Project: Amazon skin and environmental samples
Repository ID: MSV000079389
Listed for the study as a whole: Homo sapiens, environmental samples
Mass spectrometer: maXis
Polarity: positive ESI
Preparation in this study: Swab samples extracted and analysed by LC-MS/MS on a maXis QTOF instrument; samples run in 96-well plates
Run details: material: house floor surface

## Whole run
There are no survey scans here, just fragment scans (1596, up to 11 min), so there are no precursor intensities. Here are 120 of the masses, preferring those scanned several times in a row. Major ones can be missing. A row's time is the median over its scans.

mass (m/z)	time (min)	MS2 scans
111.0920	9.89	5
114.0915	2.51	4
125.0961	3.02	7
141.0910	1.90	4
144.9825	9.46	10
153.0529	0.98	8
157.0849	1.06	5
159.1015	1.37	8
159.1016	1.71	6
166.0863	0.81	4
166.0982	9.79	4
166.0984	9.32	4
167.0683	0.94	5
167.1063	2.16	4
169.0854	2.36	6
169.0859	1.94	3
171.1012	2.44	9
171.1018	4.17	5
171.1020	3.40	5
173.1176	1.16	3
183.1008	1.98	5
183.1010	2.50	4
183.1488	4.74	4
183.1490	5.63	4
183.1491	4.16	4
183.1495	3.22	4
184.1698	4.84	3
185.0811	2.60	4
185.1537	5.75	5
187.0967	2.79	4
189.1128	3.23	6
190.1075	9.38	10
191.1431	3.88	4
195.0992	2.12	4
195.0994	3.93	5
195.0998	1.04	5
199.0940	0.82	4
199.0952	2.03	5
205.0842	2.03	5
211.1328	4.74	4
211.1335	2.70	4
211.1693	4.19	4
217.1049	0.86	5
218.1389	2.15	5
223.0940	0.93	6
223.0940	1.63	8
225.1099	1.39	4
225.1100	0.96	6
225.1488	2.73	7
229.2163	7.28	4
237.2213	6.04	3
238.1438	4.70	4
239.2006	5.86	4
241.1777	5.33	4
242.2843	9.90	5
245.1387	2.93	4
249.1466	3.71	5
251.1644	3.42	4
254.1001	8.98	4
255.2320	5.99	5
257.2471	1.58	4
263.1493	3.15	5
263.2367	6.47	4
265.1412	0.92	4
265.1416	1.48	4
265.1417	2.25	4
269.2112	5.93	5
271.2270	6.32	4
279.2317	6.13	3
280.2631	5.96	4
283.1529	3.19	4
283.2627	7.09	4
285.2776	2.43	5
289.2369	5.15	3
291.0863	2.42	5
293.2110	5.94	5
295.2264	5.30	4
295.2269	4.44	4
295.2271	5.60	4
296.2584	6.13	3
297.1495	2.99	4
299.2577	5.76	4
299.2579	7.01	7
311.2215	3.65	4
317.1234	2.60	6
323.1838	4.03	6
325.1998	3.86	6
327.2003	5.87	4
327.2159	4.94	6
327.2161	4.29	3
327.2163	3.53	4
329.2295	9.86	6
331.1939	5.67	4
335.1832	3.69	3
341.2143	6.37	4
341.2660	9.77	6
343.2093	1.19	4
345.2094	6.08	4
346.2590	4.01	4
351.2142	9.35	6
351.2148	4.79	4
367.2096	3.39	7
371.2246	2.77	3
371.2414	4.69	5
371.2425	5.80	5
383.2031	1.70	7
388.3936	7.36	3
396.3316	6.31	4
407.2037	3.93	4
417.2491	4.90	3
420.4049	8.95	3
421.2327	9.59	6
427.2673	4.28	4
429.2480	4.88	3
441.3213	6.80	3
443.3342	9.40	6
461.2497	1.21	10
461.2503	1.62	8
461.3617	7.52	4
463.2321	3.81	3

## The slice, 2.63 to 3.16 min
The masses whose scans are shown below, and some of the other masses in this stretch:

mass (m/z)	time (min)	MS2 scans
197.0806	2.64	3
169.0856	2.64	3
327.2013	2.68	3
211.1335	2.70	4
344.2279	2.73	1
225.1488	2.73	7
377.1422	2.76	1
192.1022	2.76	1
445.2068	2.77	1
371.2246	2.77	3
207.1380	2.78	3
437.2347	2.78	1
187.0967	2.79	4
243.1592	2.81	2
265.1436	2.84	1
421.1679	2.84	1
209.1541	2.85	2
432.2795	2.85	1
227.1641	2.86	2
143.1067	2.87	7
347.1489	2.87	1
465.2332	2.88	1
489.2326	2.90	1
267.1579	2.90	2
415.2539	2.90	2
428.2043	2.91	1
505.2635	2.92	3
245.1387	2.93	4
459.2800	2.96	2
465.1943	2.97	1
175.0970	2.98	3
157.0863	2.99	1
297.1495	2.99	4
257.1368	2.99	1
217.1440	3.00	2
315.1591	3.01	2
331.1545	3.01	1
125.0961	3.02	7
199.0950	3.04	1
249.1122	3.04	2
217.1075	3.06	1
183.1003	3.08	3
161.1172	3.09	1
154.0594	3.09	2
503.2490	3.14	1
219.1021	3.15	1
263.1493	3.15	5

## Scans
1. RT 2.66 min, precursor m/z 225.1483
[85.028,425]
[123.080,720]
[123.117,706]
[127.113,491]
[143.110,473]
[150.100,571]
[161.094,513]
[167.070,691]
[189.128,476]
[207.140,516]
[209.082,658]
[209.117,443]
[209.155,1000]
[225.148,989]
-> Composition C13H21O3+; not identified further.

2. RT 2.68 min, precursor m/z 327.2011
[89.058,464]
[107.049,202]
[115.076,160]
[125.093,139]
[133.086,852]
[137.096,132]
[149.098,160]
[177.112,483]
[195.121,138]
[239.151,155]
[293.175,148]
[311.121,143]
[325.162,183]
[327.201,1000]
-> Best ion formula, uncertain: C14H31O8+. This scan alone may not settle the call.

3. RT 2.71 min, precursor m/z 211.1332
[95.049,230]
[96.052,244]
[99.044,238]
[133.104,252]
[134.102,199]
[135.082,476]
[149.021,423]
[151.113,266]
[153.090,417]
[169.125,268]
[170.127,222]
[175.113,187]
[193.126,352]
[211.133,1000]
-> Composition C12H19O3+; not identified further. Much of the strong signal is not assigned to this ion.

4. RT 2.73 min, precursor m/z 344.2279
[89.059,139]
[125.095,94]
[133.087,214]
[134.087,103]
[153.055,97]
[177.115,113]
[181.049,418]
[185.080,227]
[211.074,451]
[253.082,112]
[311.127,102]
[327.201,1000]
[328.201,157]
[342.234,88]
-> Likely heptaethylene glycol, OCCOCCOCCOCCOCCOCCOCCO (C14H30O8, [M+NH4]+). This scan alone may not settle the call.
Annotated peaks: 89.059: C4H9O2+ (piece *CCOCCO); 133.087: C6H13O3+ (piece *CCOCCOCCO); 153.055: C8H9O3+; 177.115: C11H15NO+•; 185.080: C9H13O4+; 327.201: C14H31O8+ loss of NH3
Chance of each structure for C14H30O8 [M+NH4]+: heptaethylene glycol, OCCOCCOCCOCCOCCOCCOCCO (89%); other (11%)

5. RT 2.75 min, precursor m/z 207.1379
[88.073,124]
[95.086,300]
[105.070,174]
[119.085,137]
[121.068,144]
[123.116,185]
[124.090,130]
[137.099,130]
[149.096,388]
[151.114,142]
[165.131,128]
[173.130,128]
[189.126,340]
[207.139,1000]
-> Composition C13H19O2+; not identified further.

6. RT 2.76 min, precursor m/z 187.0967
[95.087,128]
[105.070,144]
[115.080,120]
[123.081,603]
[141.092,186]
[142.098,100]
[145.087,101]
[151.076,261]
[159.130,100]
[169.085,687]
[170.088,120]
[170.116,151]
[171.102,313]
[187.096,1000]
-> Composition C9H15O4+; not identified further.

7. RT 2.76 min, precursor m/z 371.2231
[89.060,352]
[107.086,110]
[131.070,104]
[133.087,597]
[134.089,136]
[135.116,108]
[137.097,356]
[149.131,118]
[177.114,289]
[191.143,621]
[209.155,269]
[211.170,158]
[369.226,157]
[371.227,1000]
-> By mass alone: 137.097 C9H13O+, 133.087 C6H13O3+, 107.086 C8H11+, 89.060 C4H9O2+. Commonly read as 133.087 (polyethylene glycol unit), 89.060 (polyethylene glycol unit), though other structures fit. No confident formula. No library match.

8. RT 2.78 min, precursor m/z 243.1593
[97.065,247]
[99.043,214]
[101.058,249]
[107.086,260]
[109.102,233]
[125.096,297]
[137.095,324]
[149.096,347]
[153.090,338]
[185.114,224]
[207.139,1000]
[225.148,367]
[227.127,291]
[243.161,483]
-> C13H23O4+; most likely C13H22O4 as [M+H]+. No structure assigned.
Annotated peaks: 97.065: C6H9O+; 99.043: C5H7O2+; 107.086: C8H11+; 109.102: C8H13+; 125.096: C8H13O+; 149.096: C10H13O+; 153.090: C9H13O2+ loss of C4H10O2; 207.139: C13H19O2+ loss of 2 H2O; 225.148: C13H21O3+ loss of H2O; 227.127: C12H19O4+ loss of CH4; 243.161: C13H23O4+ (precursor)

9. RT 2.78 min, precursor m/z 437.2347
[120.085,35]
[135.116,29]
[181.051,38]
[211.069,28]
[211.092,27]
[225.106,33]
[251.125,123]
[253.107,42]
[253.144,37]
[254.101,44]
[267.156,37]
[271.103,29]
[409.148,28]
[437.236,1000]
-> Best ion formula, uncertain: C18H38NaO10+. This ion alone may not settle the call.

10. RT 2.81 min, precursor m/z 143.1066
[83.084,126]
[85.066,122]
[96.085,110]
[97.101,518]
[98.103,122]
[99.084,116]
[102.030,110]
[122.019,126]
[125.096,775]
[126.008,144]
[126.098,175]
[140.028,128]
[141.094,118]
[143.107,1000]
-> Composition C8H15O2+; not identified further.

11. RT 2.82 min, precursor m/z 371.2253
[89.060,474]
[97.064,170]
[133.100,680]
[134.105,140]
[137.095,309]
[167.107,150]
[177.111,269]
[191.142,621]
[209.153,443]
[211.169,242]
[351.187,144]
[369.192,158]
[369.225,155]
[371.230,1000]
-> Best ion formula, uncertain: C16H35O9+. This scan alone may not settle the call.
Annotated peaks: 89.060: C4H9O2+; 97.064: C6H9O+; 133.100: C10H13+; 137.095: C9H13O+; 167.107: C10H15O2+; 191.142: C13H19O+; 209.153: C13H21O2+; 211.169: C13H23O2+; 371.230: C16H35O9+ (precursor)

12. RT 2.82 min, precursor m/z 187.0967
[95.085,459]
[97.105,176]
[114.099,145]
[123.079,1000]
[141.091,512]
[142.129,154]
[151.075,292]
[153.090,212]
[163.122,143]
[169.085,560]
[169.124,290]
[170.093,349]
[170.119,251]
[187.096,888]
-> Composition C9H15O4+; not identified further. Much of the strong signal is not assigned to this ion.

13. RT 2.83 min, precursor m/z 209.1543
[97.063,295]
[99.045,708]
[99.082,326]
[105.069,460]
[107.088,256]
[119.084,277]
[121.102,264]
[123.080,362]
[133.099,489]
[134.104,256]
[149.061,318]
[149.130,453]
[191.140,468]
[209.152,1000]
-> By mass alone: 121.102 C9H13+, 105.069 C8H9+, 99.045 C5H7O2+. No confident formula. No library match.

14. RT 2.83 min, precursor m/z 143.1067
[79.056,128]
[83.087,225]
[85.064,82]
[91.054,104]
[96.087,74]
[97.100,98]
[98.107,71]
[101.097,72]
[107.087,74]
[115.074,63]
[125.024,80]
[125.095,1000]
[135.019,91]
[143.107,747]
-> Composition C8H15O2+; not identified further. This scan alone may not settle the call.
Annotated peaks: 85.064: C5H9O+ loss of C3H6O; 91.054: C7H7+; 97.100: C7H13+ loss of CH2O2; 101.097: C6H13O+ loss of C2H2O; 125.095: C8H13O+ loss of H2O; 143.107: C8H15O2+ (precursor)
Chance of each structure for C8H14O2 [M+H]+: CCCC1CCCC(=O)O1 (16%); gamma-Octanolactone, CCCCC1CCC(=O)O1 (8%); ethyl 2-hexenoate, CCCC=CC(=O)OCC (8%); other (68%)

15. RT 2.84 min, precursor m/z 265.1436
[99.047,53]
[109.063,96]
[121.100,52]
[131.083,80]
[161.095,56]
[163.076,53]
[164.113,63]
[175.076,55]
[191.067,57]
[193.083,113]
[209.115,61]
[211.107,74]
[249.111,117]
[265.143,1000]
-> C15H21O4+; most likely C15H20O4 as [M+H]+. No structure assigned.

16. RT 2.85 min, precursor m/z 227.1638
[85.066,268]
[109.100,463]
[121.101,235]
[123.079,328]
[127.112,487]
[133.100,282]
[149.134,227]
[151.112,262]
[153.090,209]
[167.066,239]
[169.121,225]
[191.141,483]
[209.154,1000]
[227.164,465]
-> Losses from the precursor: H2O to 209.154. By mass alone: 151.112 C10H15O+, 149.134 C11H17+, 127.112 C8H15O+, 121.101 C9H13+. No confident formula. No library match.

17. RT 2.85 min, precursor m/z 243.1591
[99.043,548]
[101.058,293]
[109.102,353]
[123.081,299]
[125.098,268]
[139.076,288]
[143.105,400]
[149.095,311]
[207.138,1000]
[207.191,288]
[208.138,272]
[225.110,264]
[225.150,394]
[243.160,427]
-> Composition C13H23O4+; not identified further. This scan alone may not settle the call.

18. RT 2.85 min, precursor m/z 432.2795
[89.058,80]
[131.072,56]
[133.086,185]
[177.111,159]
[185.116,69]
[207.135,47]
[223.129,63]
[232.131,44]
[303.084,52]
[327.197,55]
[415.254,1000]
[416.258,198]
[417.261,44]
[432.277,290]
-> Best ion formula, uncertain: C18H42NO10+. The call may need more than this one scan.
Annotated peaks: 133.086: C6H13O3+; 177.111: C8H17O4+; 185.116: C10H17O3+; 415.254: C18H39O10+ loss of NH3; 432.277: C18H42NO10+ (precursor)
Chance of each structure for C18H38O10 [M+NH4]+: Nonaethylene glycol, OCCOCCOCCOCCOCCOCCOCCOCCOCCO (41%); other (59%)

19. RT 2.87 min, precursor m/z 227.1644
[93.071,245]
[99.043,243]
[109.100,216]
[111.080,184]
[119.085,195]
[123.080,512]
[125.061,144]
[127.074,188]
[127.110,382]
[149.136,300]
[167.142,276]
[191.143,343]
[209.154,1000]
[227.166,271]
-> C13H23O3+; most likely C13H22O3 as [M+H]+. No structure assigned.
Annotated peaks: 99.043: C5H7O2+; 111.080: C7H11O+; 119.085: C9H11+; 123.080: C8H11O+; 167.142: C11H19O+ loss of C2H4O2; 191.143: C13H19O+ loss of 2 H2O; 209.154: C13H21O2+ loss of H2O; 227.166: C13H23O3+ (precursor)

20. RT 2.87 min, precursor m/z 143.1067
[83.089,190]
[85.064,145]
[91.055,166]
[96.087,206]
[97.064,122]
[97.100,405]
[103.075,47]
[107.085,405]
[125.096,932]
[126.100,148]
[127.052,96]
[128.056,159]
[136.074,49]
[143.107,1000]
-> C8H15O2+; most likely C8H14O2 as [M+H]+. No structure assigned. This scan alone may not settle the call.
Annotated peaks: 85.064: C5H9O+ loss of C3H6O; 91.055: C7H7+; 97.064: C6H9O+ loss of C2H6O; 103.075: C5H11O2+ loss of C3H4; 107.085: C8H11+ loss of 2 H2O; 125.096: C8H13O+ loss of H2O; 143.107: C8H15O2+ (precursor)
Chance of each structure for C8H14O2 [M+H]+: gamma-Octanolactone, CCCCC1CCC(=O)O1 (9%); 3,6-Octanedione, CCC(=O)CCC(=O)CC (4%); 6-methylheptane-2,5-dione, CC(=O)CCC(=O)C(C)C (3%); 3-methylheptane-2,6-dione, CC(=O)CCC(C)C(C)=O (3%); 2,5-Octanedione, CCCC(=O)CCC(C)=O (3%); other (78%)

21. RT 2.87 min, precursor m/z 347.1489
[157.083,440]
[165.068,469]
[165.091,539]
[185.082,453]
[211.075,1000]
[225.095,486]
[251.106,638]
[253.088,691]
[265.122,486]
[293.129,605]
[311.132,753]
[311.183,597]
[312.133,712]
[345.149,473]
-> C19H23O6+; most likely C19H22O6 as [M+H]+. No structure assigned.

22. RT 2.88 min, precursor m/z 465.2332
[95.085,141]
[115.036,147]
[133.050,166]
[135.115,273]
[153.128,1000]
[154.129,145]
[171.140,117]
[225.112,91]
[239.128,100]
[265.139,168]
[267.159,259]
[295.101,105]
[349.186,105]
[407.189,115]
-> C21H37O11+; most likely C21H36O11 as [M+H]+. No structure assigned.
Annotated peaks: 95.085: C7H11+; 133.050: C5H9O4+; 153.128: C10H17O+; 225.112: C12H17O4+; 239.128: C13H19O4+; 267.159: C15H23O4+; 295.101: C11H19O9+; 349.186: C16H29O8+; 407.189: C18H31O10+ loss of C3H6O

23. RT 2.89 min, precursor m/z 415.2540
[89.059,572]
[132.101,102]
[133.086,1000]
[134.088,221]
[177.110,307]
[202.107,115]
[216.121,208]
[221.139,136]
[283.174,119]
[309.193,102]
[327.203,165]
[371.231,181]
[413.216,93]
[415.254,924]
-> Likely Nonaethylene glycol, OCCOCCOCCOCCOCCOCCOCCOCCOCCO (C18H38O10, [M+H]+). Class: Organooxygen compounds.
Annotated peaks: 89.059: C4H9O2+ (piece *CCOCCO); 133.086: C6H13O3+ (piece *CCOCCOCCO); 221.139: C10H21O5+ (piece *CCOCCOCCOCCOCCO); 283.174: C12H27O7+ (piece *OCCOCCOCCOCCOCCOCCO); 327.203: C14H31O8+ (piece *OCCOCCOCCOCCOCCOCCOCCO); 415.254: C18H39O10+ (precursor)
Chance of each structure for C18H38O10 [M+H]+: Nonaethylene glycol, OCCOCCOCCOCCOCCOCCOCCOCCOCCO (84%); OCCOCCOCCOCC(COCCO)COCCOCCOCCO (4%); other (12%)

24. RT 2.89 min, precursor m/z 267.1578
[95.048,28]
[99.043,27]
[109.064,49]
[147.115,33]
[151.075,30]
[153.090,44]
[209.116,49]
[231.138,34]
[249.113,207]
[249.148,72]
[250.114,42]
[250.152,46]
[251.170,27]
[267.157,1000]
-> Best ion formula, uncertain: C15H23O4+. This scan alone may not settle the call.

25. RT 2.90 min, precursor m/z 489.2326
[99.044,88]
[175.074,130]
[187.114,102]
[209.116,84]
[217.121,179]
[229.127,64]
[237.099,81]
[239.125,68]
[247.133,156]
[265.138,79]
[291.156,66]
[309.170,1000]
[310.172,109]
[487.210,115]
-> Best ion formula, uncertain: C23H37O11+.
Annotated peaks: 99.044: C5H7O2+; 209.116: C12H17O3+; 247.133: C15H19O3+; 309.170: C17H25O5+

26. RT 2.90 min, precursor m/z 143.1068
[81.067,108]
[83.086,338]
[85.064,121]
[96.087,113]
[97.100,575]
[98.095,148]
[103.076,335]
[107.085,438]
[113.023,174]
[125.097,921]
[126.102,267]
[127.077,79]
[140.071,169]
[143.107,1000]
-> C8H15O2+; most likely C8H14O2 as [M+H]+. No structure assigned. This scan alone may not settle the call.
Annotated peaks: 83.086: C6H11+ loss of C2H4O2; 97.100: C7H13+ loss of CH2O2; 107.085: C8H11+ loss of 2 H2O; 125.097: C8H13O+ loss of H2O; 143.107: C8H15O2+ (precursor)
Chance of each structure for C8H14O2 [M+H]+: CCCC1CCCC(=O)O1 (21%); gamma-Octanolactone, CCCCC1CCC(=O)O1 (5%); 4-butyl-2-methylidene-1,3-dioxolane, C=C1OCC(CCCC)O1 (4%); other (70%)

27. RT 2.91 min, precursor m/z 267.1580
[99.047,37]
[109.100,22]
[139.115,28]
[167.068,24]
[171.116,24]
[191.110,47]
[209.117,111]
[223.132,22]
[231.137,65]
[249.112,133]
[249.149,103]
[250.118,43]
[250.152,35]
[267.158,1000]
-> Best ion formula, uncertain: C15H23O4+. This scan alone may not settle the call.

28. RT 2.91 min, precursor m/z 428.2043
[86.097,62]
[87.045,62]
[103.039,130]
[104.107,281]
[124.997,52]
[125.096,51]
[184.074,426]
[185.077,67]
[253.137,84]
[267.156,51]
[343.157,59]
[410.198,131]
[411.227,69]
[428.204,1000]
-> A weak lead: LPC 9:1;O2, C17H34NO9P, [M+H]+.
Annotated peaks: 86.097: C5H12N+; 103.039: C4H7O3+; 104.107: C5H14NO+; 125.096: C8H13O+; 184.074: C5H15NO4P+; 428.204: C17H35NO9P+ (precursor)

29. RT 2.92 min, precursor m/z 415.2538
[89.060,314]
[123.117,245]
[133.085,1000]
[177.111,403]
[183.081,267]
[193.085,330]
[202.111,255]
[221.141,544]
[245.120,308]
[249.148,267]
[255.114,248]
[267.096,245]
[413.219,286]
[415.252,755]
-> Composition C18H39O10+; not identified further. This scan alone may not settle the call. Much of the strong signal is not assigned to this ion.

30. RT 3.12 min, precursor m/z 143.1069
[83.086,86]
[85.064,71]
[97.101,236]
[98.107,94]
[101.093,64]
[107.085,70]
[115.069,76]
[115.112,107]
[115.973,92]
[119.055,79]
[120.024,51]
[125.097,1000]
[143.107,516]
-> Composition C8H15O2+; not identified further.
Annotated peaks: 83.086: C6H11+ loss of C2H4O2; 85.064: C5H9O+ loss of C3H6O; 97.101: C7H13+ loss of CH2O2; 107.085: C8H11+ loss of 2 H2O; 115.112: C7H15O+ loss of CO; 125.097: C8H13O+ loss of H2O; 143.107: C8H15O2+ (precursor)

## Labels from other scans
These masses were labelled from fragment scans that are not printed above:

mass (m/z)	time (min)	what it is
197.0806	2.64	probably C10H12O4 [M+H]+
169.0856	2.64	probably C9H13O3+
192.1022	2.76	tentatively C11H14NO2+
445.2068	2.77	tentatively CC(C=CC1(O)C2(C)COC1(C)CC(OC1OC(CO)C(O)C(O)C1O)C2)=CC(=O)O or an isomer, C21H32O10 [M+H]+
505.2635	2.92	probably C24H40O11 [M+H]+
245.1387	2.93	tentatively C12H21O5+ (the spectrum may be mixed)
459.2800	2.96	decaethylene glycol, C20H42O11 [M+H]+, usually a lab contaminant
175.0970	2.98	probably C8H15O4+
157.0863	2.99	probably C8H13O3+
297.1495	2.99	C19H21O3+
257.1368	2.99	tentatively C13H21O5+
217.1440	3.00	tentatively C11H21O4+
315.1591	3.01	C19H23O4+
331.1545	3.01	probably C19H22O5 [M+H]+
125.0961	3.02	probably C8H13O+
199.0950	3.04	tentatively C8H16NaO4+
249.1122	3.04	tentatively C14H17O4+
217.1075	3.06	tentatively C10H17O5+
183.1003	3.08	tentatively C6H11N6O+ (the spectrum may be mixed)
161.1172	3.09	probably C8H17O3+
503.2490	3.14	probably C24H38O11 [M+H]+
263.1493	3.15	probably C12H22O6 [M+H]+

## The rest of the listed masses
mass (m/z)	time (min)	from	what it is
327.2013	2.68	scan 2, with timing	probably [M+H]+ of the molecule that gives 344.2279 (likely heptaethylene glycol), usually a lab contaminant
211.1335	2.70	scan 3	probably C12H19O3+ (the spectrum may be mixed)
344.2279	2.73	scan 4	likely heptaethylene glycol, C14H30O8 [M+NH4]+, usually a lab contaminant
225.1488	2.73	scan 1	probably C13H21O3+
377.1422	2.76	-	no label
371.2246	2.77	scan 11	tentatively C16H35O9+
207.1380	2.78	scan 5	probably C13H19O2+
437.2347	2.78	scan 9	tentatively C18H38NaO10+
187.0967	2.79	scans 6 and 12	probably C9H15O4+
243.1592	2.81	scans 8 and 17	probably C13H22O4 [M+H]+
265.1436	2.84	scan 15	probably C15H20O4 [M+H]+
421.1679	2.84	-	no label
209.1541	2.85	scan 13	no label
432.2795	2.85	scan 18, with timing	probably [M+NH4]+ of the molecule that gives 415.2539 (likely Nonaethylene glycol), usually a lab contaminant
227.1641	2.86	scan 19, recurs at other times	probably C13H22O3 [M+H]+ (perhaps background, or a peak's tail)
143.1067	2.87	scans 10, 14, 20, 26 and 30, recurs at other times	probably C8H14O2 [M+H]+ (perhaps background, or a peak's tail)
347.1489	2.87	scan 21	probably C19H22O6 [M+H]+
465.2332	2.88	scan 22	probably C21H36O11 [M+H]+
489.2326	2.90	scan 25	tentatively C23H37O11+
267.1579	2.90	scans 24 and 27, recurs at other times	tentatively C15H23O4+ (perhaps background, or a peak's tail)
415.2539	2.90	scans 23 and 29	likely Nonaethylene glycol, C18H38O10 [M+H]+, usually a lab contaminant
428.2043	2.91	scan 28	tentatively LPC 9:1;O2, C17H34NO9P [M+H]+
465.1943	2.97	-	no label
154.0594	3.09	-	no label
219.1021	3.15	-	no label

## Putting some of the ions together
- At 2.73 min, 2 masses probably come from one molecule, likely heptaethylene glycol (C14H30O8), usually a lab contaminant: 344.2279 [M+NH4]+ and 327.2013 [M+H]+.
- At 2.90 min, 2 masses probably come from one molecule, likely Nonaethylene glycol (C18H38O10), usually a lab contaminant: 415.2539 [M+H]+ and 432.2795 [M+NH4]+.